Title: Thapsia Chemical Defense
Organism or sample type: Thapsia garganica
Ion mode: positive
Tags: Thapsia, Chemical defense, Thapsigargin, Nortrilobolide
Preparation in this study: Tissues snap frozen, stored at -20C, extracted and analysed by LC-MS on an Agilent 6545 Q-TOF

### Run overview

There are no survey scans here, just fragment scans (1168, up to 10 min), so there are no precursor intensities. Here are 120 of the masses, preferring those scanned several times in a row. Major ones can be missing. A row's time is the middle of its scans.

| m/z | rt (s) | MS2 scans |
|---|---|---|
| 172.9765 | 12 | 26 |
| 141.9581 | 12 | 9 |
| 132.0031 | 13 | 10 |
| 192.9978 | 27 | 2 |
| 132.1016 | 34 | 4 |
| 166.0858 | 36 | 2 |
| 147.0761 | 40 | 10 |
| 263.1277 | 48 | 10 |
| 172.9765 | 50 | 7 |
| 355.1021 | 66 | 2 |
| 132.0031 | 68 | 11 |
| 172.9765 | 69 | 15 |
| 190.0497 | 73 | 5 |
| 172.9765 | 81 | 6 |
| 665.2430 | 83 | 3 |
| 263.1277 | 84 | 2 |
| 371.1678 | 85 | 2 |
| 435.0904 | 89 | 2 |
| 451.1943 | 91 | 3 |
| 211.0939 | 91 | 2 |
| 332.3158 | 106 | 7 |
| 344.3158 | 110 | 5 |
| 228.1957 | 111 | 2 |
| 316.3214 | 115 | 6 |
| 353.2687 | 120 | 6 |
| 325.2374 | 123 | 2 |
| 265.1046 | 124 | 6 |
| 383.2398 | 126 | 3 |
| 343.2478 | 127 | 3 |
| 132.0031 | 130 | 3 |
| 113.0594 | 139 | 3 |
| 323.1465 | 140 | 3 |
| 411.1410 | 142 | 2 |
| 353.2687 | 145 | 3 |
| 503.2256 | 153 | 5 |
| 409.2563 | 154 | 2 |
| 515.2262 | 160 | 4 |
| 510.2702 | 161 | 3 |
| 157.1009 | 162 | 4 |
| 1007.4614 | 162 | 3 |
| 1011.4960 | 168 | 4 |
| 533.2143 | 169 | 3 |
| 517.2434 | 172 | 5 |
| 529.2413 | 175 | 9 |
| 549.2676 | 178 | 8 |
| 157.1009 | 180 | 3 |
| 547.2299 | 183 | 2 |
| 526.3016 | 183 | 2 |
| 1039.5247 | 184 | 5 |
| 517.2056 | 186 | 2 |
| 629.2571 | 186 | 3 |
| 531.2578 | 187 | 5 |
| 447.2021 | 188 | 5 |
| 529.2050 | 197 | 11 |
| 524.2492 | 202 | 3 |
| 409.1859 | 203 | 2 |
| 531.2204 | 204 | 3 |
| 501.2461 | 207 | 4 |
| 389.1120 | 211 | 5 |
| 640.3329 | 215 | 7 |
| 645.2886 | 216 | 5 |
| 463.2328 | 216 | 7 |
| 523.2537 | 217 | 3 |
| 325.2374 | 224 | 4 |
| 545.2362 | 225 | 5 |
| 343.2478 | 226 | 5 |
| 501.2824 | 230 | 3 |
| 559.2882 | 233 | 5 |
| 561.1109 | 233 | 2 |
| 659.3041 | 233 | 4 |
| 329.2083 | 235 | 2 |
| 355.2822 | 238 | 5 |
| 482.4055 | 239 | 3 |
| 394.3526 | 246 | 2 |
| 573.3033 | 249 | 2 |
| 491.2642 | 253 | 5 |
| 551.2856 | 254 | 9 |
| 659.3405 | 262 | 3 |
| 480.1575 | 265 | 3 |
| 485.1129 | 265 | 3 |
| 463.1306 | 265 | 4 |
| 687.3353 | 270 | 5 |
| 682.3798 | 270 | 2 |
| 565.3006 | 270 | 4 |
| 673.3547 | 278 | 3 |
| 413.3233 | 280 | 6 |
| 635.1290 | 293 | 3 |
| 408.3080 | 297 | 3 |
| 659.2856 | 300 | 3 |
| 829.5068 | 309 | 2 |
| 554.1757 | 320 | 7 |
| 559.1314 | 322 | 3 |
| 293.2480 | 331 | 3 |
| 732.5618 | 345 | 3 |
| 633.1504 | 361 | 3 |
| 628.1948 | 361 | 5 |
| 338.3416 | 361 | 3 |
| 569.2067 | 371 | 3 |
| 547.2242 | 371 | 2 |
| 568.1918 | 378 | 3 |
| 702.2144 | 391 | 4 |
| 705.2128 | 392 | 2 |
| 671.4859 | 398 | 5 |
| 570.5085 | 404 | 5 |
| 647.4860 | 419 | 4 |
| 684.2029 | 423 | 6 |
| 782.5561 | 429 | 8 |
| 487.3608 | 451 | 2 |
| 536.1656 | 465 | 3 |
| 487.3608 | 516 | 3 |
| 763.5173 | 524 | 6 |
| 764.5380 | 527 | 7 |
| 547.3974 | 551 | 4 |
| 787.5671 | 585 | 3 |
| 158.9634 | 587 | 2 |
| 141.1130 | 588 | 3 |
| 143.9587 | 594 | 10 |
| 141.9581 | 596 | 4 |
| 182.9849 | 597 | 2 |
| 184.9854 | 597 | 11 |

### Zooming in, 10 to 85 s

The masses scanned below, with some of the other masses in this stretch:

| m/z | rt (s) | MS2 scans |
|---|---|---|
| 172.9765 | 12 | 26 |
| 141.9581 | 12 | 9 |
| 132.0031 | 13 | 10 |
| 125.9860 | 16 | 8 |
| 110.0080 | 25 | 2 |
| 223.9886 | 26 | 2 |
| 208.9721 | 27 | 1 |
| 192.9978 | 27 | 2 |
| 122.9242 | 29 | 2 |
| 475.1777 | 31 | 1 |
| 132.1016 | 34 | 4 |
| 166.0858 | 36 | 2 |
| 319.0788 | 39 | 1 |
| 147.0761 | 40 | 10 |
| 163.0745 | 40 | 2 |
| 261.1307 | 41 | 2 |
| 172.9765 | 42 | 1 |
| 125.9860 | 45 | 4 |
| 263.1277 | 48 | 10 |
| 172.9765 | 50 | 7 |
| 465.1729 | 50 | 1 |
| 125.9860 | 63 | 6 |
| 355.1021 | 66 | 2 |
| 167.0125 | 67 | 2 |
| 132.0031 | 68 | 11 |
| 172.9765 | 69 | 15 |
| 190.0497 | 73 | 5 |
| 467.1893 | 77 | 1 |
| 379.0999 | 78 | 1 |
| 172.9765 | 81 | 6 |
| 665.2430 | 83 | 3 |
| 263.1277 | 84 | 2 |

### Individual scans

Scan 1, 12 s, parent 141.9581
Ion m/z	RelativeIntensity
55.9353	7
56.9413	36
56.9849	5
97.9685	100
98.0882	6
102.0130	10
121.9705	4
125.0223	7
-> Reads as inorganic or metal-containing ion. Estimated probability 0.80.

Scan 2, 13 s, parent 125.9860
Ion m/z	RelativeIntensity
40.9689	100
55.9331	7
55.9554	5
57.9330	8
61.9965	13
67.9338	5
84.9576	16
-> Reads as inorganic or metal-containing ion. Estimated probability 0.80.

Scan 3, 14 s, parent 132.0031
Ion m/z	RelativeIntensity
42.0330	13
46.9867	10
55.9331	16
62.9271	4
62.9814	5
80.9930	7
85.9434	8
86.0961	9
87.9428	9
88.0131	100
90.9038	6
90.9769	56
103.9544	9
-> Likely salt cluster ion: C3H4NO2Na2+. A better scan would help confirm this. Estimated probability 0.95.

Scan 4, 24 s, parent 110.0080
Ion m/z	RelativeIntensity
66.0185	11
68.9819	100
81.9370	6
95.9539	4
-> Reads as inorganic or metal-containing ion. Estimated probability 0.80.

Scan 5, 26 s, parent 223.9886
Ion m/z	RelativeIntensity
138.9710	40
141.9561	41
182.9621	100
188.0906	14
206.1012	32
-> Reads as inorganic or metal-containing ion. A better scan would help confirm this. Estimated probability 0.78.

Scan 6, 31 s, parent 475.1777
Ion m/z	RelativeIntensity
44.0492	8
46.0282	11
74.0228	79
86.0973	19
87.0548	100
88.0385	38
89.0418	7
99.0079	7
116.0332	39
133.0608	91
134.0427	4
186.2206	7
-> By mass alone: 116.0332 C4H6NO3+, 99.0079 C4H3O3+, 88.0385 C3H6NO2+, 87.0548 C3H7N2O+, 86.0973 C5H12N+, 74.0228 C2H4NO2+, 44.0492 C2H6N+. Ranked ion formulas (unconfirmed): C17H27N6O10+, score 0.11. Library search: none.

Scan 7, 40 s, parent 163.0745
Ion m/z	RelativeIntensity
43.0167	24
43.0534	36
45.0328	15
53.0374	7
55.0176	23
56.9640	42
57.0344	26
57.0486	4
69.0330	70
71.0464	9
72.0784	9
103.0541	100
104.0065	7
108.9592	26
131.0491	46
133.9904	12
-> Ion C10H11O2+, likely [M+H]+ of C10H10O2; structure open. Estimated probability 0.80.
Fragment ions:
  43.0167 C2H3O+ loss of C8H8O
  43.0534 C3H7+ loss of C7H4O2
  45.0328 C2H5O+ loss of C8H6O
  53.0374 C4H5+ loss of C6H6O2
  55.0176 C3H3O+ loss of C7H8O
  57.0344 C3H5O+ loss of C7H6O
  69.0330 C4H5O+ loss of C6H6O
  103.0541 C8H7+ loss of C2H4O2
  131.0491 C9H7O+ loss of CH4O

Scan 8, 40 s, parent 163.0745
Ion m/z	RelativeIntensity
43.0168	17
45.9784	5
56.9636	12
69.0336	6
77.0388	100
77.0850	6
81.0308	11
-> Best ion formula, uncertain: C10H11O2+. Estimated probability 0.69.
Fragment ions:
  43.0168 C2H3O+ loss of C8H8O
  69.0336 C4H5O+ loss of C6H6O
  77.0388 C6H5+ loss of C4H6O2

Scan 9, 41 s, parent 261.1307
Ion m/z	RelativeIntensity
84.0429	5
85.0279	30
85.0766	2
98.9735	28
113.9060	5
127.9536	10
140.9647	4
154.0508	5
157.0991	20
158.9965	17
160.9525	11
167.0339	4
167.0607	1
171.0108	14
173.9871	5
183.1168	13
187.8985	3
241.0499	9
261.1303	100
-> Best ion formula, uncertain: C10H22NaO6+. Another ion of the same compound would help confirm this.

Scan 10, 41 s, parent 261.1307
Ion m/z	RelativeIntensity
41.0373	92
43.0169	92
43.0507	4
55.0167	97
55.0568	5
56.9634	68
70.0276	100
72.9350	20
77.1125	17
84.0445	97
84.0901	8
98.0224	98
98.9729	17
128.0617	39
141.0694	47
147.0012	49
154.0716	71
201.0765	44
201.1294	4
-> Best ion formula, uncertain: C10H22NaO6+. Another ion of the same compound would help confirm this. Some main peaks are unassigned, so the spectrum may be mixed.

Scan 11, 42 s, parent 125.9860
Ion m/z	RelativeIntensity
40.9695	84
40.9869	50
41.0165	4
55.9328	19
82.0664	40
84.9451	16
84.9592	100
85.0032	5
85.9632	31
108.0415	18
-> Reads as inorganic or metal-containing ion. A better scan would help confirm this. Estimated probability 0.77.

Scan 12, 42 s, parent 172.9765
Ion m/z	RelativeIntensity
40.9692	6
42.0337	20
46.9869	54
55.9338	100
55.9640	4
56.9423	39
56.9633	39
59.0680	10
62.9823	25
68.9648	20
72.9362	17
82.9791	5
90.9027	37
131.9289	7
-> Reads as inorganic or metal-containing ion. Estimated probability 0.80.

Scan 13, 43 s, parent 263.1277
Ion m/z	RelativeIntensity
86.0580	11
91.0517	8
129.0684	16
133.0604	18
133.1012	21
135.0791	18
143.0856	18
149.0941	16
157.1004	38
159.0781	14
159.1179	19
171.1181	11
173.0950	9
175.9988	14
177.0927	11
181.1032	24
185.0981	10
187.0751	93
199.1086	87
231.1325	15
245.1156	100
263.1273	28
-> Ion C15H19O4+, likely [M+H]+ of C15H18O4; structure open. Estimated probability 0.74.
Fragment ions:
  129.0684 C10H9+ loss of C5H10O4
  133.1012 C10H13+ loss of C5H6O4
  135.0791 C9H11O+ loss of C6H8O3
  143.0856 C11H11+ loss of C4H8O4
  157.1004 C12H13+ loss of C3H6O4
  173.0950 C12H13O+ loss of C3H6O3
  187.0751 C12H11O2+ loss of C3H8O2
  245.1156 C15H17O3+ loss of H2O
  263.1273 C15H19O4+ precursor

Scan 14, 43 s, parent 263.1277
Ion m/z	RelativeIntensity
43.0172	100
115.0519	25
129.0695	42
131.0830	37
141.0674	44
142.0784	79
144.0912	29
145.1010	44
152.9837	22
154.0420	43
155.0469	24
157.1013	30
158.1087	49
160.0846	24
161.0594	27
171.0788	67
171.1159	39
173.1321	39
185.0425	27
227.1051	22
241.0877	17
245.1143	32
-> Ion C15H19O4+, likely [M+H]+ of C15H18O4; structure open. Estimated probability 0.76.
Fragment ions:
  43.0172 C2H3O+
  129.0695 C10H9+ loss of C5H10O4
  142.0784 C11H10+•
  145.1010 C11H13+ loss of C4H6O4
  157.1013 C12H13+ loss of C3H6O4
  158.1087 C12H14+•
  161.0594 C10H9O2+ loss of C5H10O2
  171.0788 C12H11O+ loss of C3H8O3
  171.1159 C13H15+ loss of C2H4O4
  173.1321 C13H17+ loss of C2H2O4
  227.1051 C15H15O2+ loss of 2 H2O

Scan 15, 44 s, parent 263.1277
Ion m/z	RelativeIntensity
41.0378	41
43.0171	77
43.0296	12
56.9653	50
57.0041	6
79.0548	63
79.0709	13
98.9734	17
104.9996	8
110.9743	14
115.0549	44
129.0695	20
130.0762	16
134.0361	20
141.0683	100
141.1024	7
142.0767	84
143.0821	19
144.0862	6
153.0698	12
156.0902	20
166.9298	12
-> Ion C15H19O4+, likely [M+H]+ of C15H18O4; structure open. Estimated probability 0.83.
Fragment ions:
  41.0378 C3H5+
  43.0171 C2H3O+
  79.0548 C6H7+ loss of C9H12O4
  115.0549 C9H7+ loss of C6H12O4
  129.0695 C10H9+ loss of C5H10O4
  130.0762 C10H10+•
  134.0361 C8H6O2+•
  141.0683 C11H9+ loss of C4H10O4
  142.0767 C11H10+•
  153.0698 C12H9+
Structure candidates for C15H18O4 [M+H]+, most likely first:
  Parthenin, C=C1C(=O)OC2C1CCC(C)C1(O)C=CC(=O)C21C: 26%
  C=C1C(=O)OC2CC3(C)C(=O)C=CC3(O)C(C)CC12: 4%
  other: 70%

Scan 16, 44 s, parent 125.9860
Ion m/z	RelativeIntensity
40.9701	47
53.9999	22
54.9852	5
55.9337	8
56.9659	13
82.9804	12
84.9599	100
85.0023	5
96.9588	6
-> Reads as inorganic or metal-containing ion. Estimated probability 0.80.

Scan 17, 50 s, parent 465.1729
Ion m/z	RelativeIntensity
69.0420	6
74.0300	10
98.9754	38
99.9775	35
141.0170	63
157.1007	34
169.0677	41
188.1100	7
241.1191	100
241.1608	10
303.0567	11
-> Best ion formula, uncertain: C21H30NaO10+. A better scan would help confirm this. Estimated probability 0.74.
Fragment ions:
  141.0170 C6H5O4+
  157.1007 C12H13+
  241.1191 C14H18NaO2+

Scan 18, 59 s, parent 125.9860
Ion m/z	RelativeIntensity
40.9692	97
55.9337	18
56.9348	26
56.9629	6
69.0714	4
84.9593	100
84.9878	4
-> Reads as inorganic or metal-containing ion. Estimated probability 0.80.

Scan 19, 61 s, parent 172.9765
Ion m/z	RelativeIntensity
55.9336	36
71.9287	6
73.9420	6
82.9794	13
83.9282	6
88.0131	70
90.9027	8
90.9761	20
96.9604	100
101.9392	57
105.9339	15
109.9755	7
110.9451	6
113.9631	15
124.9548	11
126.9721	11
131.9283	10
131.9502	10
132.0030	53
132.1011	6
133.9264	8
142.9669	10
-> Reads as inorganic or metal-containing ion. Estimated probability 0.80.

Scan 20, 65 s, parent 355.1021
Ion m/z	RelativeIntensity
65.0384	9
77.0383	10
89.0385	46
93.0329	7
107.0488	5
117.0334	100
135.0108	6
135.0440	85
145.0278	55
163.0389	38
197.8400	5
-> Likely Chlorogenic Acid, O=C(C=Cc1ccc(O)c(O)c1)OC1CC(O)(C(=O)O)CC(O)C1O (C16H18O9, [M+H]+). Estimated probability 0.84.
Fragment ions:
  65.0384 C5H5+
  77.0383 C6H5+ phenyl
  89.0385 C7H5+
  93.0329 C6H5O+
  107.0488 C7H7O+
  117.0334 C8H5O+
  135.0440 C8H7O2+ (piece *C=Cc1ccc(O)c(O)c1)
  145.0278 C9H5O2+
  163.0389 C9H7O3+ caffeoyl acylium
Structure candidates for C16H18O9 [M+H]+, most likely first:
  Chlorogenic Acid, O=C(C=Cc1ccc(O)c(O)c1)OC1CC(O)(C(=O)O)CC(O)C1O: 84%
  Cryptochlorogenic acid, O=C(C=Cc1ccc(O)c(O)c1)OC1C(O)CC(O)(C(=O)O)CC1O: 4%
  other: 12%

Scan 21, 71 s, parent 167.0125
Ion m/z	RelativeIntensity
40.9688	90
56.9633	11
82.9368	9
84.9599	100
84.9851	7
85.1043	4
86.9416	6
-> Reads as inorganic or metal-containing ion. Estimated probability 0.80.

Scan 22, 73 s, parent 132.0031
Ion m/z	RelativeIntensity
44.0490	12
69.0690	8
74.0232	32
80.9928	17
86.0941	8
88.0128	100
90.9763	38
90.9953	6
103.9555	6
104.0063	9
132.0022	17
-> Likely salt cluster ion: C3H4NO2Na2+. A better scan would help confirm this. Estimated probability 0.95.

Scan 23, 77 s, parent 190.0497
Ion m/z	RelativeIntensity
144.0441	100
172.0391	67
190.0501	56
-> Likely Kynurenic acid, O=C(O)c1cc(=O)c2ccccc2[nH]1 (C10H7NO3, [M+H]+). Estimated probability 0.78.
Fragment ions:
  144.0441 C9H6NO+ loss of CH2O2
  172.0391 C10H6NO2+ loss of H2O
  190.0501 C10H8NO3+ precursor
Structure candidates for C10H7NO3 [M+H]+, most likely first:
  Kynurenic acid, O=C(O)c1cc(=O)c2ccccc2[nH]1: 78%
  8-hydroxy-2-quinolinecarboxylic acid, O=C(O)c1ccc2cccc(O)c2n1: 4%
  other: 18%

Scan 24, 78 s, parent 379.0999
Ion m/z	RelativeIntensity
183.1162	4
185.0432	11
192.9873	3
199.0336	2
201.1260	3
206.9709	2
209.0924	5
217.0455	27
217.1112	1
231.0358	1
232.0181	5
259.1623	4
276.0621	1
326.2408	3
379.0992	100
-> Ion C16H20NaO9+, likely [M+Na]+ of C16H20O9; structure open. Estimated probability 0.82.
Fragment ions:
  183.1162 C14H15+ loss of C2H5NaO9
  185.0432 C8H9O5+ loss of C8H11NaO4
  209.0924 C13H14NaO+ loss of C3H6O8
  217.0455 C10H10NaO4+ loss of C6H10O5
  379.0992 C16H20NaO9+ precursor
Structure candidates for C16H20O9 [M+Na]+, most likely first:
  Gentiopicroside, C=CC1C2=CCOC(=O)C2=COC1OC1OC(CO)C(O)C(O)C1O: 18%
  Feruloyl Hexoside, COc1cc(C=CC(=O)OC2OC(CO)C(O)C(O)C2O)ccc1O: 5%
  other: 77%

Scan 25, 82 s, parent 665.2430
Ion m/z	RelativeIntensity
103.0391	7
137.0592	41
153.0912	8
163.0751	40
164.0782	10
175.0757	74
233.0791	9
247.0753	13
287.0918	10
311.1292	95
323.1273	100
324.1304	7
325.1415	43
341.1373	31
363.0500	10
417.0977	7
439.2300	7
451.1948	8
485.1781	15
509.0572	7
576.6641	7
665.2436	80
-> Ion C32H41O15+, likely [M+H]+ of C32H40O15; structure open. Estimated probability 0.73.
Fragment ions:
  103.0391 C4H7O3+
  137.0592 C8H9O2+
  153.0912 C9H13O2+
  163.0751 C10H11O2+
  175.0757 C11H11O2+
  233.0791 C13H13O4+
  247.0753 C17H11O2+
  287.0918 C16H15O5+
  311.1292 C19H19O4+
  323.1273 C20H19O4+
  325.1415 C20H21O4+
  341.1373 C20H21O5+
  363.0500 C20H11O7+
  439.2300 C23H35O8+
  451.1948 C23H31O9+
  485.1781 C26H29O9+ loss of C6H12O6
  509.0572 C21H17O15+ loss of C11H24
  665.2436 C32H41O15+ precursor

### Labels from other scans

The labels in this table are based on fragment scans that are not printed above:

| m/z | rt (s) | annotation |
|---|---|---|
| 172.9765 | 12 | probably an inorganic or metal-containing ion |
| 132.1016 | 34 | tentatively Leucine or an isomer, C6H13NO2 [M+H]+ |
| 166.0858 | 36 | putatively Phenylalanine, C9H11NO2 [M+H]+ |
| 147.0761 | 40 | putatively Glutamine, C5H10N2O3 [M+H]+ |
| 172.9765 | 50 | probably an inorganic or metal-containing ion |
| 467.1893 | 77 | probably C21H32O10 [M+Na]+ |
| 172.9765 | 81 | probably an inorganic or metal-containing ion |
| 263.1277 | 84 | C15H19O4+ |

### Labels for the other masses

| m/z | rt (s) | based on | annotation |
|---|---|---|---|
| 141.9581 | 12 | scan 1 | probably an inorganic or metal-containing ion |
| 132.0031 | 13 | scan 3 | probably a salt cluster ion |
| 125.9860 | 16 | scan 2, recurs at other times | probably an inorganic or metal-containing ion (perhaps background, or a peak's tail) |
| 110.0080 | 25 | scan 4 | probably an inorganic or metal-containing ion |
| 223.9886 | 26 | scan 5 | probably an inorganic or metal-containing ion |
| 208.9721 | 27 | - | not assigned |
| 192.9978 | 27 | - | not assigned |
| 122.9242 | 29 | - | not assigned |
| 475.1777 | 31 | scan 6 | not assigned |
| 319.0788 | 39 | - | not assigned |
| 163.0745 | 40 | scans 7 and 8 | probably C10H10O2 [M+H]+ |
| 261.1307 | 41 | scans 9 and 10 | tentatively C10H22NaO6+ |
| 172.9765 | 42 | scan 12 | probably an inorganic or metal-containing ion |
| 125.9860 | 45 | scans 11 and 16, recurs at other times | probably an inorganic or metal-containing ion (perhaps background, or a peak's tail) |
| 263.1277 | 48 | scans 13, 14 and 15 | probably C15H18O4 [M+H]+ |
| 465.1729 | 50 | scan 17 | tentatively C21H30NaO10+ |
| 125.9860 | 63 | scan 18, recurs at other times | probably an inorganic or metal-containing ion (perhaps background, or a peak's tail) |
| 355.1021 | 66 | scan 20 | likely Chlorogenic Acid, C16H18O9 [M+H]+ |
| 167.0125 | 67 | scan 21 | probably an inorganic or metal-containing ion |
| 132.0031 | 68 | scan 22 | probably a salt cluster ion |
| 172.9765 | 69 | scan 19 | probably an inorganic or metal-containing ion |
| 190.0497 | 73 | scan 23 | likely Kynurenic acid, C10H7NO3 [M+H]+ |
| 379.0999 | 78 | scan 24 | probably C16H20O9 [M+Na]+ |
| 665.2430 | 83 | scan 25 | probably C32H40O15 [M+H]+ |